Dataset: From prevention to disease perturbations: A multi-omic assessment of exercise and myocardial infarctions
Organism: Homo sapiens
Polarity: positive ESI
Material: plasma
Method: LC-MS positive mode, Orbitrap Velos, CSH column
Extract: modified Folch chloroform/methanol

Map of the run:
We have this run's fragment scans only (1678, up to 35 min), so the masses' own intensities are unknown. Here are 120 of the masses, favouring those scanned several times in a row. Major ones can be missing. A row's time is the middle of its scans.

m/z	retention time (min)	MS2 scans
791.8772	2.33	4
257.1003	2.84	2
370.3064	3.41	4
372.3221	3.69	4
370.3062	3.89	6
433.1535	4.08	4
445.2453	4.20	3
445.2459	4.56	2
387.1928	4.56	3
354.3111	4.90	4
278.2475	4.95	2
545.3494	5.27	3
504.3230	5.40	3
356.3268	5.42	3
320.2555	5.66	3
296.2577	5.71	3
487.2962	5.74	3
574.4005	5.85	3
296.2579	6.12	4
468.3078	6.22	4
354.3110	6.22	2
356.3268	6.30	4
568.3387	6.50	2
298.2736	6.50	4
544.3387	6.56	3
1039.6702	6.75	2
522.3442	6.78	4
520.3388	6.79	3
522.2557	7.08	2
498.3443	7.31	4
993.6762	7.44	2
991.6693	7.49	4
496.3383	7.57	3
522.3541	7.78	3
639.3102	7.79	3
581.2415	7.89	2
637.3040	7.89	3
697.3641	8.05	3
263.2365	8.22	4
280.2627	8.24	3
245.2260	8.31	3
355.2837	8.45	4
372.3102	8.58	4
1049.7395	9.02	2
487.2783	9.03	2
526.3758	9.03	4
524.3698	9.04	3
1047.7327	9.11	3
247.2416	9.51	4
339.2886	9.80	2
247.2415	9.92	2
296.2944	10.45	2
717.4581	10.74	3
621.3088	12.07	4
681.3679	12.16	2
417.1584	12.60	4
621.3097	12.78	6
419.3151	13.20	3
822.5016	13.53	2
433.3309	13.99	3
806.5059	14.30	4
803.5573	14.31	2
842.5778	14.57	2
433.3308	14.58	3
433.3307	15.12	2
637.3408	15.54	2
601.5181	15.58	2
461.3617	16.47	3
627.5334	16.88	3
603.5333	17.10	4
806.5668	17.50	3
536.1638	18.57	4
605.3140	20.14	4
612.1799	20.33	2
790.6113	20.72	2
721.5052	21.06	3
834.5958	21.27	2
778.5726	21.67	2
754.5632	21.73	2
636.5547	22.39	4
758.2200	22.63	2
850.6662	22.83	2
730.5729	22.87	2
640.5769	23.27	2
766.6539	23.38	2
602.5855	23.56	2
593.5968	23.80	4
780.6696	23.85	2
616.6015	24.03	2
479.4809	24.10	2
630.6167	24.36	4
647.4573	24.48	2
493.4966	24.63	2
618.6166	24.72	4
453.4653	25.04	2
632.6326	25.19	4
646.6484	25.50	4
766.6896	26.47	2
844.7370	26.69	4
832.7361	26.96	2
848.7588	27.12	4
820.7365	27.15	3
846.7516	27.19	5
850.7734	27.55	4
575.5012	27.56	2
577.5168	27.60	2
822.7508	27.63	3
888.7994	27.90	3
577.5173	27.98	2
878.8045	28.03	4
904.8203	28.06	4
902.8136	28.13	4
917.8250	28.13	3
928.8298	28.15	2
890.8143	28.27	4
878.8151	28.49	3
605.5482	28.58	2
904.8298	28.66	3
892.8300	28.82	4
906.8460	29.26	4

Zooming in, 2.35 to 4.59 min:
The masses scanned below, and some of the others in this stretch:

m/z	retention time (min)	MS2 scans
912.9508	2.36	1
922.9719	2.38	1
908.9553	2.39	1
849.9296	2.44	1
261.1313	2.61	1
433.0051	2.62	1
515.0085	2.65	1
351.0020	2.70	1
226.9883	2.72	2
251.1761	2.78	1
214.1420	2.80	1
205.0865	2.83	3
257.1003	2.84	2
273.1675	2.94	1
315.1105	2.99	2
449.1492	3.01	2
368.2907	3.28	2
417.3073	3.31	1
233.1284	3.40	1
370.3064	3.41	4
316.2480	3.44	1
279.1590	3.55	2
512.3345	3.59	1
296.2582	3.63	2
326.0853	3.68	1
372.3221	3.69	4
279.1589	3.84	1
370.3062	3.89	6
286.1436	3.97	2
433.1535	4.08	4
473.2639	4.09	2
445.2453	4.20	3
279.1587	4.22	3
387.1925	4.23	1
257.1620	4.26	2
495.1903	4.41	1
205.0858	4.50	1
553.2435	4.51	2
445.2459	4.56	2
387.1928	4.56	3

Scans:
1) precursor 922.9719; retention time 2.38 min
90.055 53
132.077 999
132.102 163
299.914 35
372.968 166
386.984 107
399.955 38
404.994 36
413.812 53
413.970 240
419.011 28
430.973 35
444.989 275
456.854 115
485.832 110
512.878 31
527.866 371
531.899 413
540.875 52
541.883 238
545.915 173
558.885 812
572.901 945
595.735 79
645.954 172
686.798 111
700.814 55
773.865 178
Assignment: Low-mass fragments fit 132.102 C6H14NO2+, 90.055 C3H8NO2+.

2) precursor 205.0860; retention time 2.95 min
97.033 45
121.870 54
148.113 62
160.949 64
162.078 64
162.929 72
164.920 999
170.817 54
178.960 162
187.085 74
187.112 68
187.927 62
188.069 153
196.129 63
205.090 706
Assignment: Best ion formula, uncertain: C12H13O3+. A better scan would help confirm this.

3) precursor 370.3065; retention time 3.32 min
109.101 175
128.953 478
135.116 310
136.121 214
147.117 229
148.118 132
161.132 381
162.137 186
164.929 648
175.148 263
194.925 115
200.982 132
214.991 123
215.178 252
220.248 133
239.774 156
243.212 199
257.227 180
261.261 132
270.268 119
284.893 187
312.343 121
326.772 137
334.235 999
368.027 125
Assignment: Low-mass fragments fit 161.132 C12H17+, 147.117 C11H15+, 135.116 C10H15+, 109.101 C8H13+.

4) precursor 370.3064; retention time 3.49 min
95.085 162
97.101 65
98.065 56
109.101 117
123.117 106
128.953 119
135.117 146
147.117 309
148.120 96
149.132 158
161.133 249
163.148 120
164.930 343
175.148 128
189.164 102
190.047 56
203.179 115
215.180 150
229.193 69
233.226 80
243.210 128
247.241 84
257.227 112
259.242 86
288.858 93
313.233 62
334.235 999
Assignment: Low-mass fragments fit 161.133 C12H17+, 149.132 C11H17+, 147.117 C11H15+, 135.117 C10H15+, 95.085 C7H11+.

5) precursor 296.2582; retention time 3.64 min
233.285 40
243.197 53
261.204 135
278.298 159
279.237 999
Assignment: Ion formula C18H34NO2+; adduct and structure open. A better scan would help confirm this. Much of the strong signal is not assigned to this ion.

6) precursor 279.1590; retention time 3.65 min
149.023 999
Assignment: C16H23O4+; most likely C16H22O4 as [M+H]+. No structure assigned. Estimated probability 0.99. Class: Benzene and substituted derivatives.

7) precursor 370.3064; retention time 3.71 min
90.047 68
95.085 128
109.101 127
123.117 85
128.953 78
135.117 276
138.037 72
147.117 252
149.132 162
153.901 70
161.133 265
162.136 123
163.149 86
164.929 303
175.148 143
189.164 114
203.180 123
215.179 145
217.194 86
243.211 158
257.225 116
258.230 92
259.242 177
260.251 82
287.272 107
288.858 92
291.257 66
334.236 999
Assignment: Low-mass fragments fit 161.133 C12H17+, 149.132 C11H17+, 147.117 C11H15+, 135.117 C10H15+, 95.085 C7H11+.

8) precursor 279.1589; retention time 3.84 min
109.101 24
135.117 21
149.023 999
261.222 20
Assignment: C16H23O4+; most likely C16H22O4 as [M+H]+. No structure assigned. Estimated probability 0.99.

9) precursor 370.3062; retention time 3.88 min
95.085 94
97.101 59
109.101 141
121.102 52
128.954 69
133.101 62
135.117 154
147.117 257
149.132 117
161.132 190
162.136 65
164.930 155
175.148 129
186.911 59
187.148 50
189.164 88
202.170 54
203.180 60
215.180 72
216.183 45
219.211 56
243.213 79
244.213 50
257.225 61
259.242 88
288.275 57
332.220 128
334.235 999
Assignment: Low-mass fragments fit 161.132 C12H17+, 149.132 C11H17+, 147.117 C11H15+, 135.117 C10H15+, 109.101 C8H13+.

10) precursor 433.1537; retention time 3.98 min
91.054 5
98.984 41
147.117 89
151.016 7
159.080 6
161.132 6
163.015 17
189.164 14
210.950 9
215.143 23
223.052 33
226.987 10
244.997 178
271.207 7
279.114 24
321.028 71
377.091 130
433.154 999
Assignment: Candidate ion formulas, none certain: C19H31O7P2+, score 0.19. Precursor loses C4H8 to 377.091. Low-mass fragments fit 147.117 C11H15+.

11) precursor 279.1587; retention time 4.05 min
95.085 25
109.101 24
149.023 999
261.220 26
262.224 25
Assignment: C16H23O4+; most likely C16H22O4 as [M+H]+. No structure assigned. Estimated probability 0.99.

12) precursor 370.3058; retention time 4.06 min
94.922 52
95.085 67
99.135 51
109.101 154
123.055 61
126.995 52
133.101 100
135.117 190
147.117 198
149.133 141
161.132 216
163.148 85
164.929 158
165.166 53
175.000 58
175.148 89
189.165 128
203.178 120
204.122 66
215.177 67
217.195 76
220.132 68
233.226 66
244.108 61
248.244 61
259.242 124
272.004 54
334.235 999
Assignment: Low-mass fragments fit 161.132 C12H17+, 149.133 C11H17+, 147.117 C11H15+, 135.117 C10H15+, 109.101 C8H13+.

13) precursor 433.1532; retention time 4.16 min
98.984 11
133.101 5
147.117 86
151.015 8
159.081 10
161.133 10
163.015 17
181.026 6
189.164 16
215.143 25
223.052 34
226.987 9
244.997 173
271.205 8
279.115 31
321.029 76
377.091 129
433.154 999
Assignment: Candidate ion formulas, none certain: C19H31O7P2+, score 0.44; C24H27NaO4P+, score 0.13. Precursor loses C4H8 to 377.091. Low-mass fragments fit 161.133 C12H17+, 147.117 C11H15+.

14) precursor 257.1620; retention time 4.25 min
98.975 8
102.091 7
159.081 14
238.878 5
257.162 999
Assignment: Best ion formula, uncertain: C14H22N2NaO+. Estimated probability 0.51.

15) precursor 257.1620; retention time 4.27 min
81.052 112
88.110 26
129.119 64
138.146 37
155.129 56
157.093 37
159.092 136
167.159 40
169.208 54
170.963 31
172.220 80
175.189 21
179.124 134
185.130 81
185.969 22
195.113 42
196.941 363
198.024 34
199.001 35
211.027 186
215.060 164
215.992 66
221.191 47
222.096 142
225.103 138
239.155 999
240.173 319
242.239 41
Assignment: Low-mass fragments fit 155.129 C7H15N4+.

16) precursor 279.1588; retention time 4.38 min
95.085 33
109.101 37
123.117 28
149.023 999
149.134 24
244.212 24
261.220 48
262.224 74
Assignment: C16H23O4+; most likely C16H22O4 as [M+H]+. No structure assigned. Estimated probability 0.98.

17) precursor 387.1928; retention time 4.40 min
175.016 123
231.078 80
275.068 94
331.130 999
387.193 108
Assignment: Candidate ion formulas, none certain: C19H32O6P+, score 0.39. Precursor loses C4H8 to 331.130.

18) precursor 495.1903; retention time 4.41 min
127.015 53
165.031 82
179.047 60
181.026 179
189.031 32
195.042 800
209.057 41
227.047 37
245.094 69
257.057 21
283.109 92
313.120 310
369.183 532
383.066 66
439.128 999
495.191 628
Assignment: Candidate ion formulas, none certain: C21H37O9P2+, score 0.82. If right, neutral C21H36O9P2, [M+H]+. Precursor loses C4H8 to 439.128.

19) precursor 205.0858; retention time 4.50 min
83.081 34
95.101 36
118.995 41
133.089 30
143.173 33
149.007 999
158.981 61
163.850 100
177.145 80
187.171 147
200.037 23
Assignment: Ion formula C12H13O3+; adduct and structure open. A better scan would help confirm this. Much of the strong signal is not assigned to this ion.

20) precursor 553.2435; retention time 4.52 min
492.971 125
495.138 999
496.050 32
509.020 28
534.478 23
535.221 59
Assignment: Best ion formula, uncertain: C32H33N4O5+. Much of the strong signal is not assigned to this ion.

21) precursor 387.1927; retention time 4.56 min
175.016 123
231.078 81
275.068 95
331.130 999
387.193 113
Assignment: Candidate ion formulas, none certain: C19H32O6P+, score 0.46. Precursor loses C4H8 to 331.130.

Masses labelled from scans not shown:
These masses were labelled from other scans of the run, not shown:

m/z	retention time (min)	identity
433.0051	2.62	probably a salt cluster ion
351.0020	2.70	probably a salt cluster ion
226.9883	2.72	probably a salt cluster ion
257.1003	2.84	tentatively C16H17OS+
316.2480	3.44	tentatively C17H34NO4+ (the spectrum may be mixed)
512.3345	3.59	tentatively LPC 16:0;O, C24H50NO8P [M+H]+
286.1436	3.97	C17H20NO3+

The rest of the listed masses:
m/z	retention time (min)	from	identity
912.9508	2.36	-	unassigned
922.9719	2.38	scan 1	unassigned
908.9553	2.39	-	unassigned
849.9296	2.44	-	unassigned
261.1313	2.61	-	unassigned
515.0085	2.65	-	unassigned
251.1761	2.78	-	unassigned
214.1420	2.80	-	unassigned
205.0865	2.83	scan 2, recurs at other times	tentatively C12H13O3+ (perhaps background, or a peak's tail)
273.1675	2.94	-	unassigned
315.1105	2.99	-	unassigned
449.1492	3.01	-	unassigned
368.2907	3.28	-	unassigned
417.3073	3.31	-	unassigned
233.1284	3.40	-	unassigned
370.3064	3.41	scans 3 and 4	unassigned
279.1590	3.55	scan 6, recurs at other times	probably C16H22O4 [M+H]+ (perhaps background, or a peak's tail)
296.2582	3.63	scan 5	probably C18H34NO2+ (the spectrum may be mixed)
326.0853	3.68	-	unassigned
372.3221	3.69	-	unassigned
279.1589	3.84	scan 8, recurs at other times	probably C16H22O4 [M+H]+ (perhaps background, or a peak's tail)
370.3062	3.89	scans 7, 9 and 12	unassigned
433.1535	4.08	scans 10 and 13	unassigned
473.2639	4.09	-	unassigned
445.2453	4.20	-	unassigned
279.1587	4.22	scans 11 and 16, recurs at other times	probably C16H22O4 [M+H]+ (perhaps background, or a peak's tail)
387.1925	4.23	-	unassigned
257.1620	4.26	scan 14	tentatively C14H22N2NaO+
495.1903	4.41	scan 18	unassigned
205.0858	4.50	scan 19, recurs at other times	probably C12H13O3+ (the spectrum may be mixed) (perhaps background, or a peak's tail)
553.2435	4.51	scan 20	tentatively C32H33N4O5+ (the spectrum may be mixed)
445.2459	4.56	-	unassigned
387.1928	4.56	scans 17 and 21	unassigned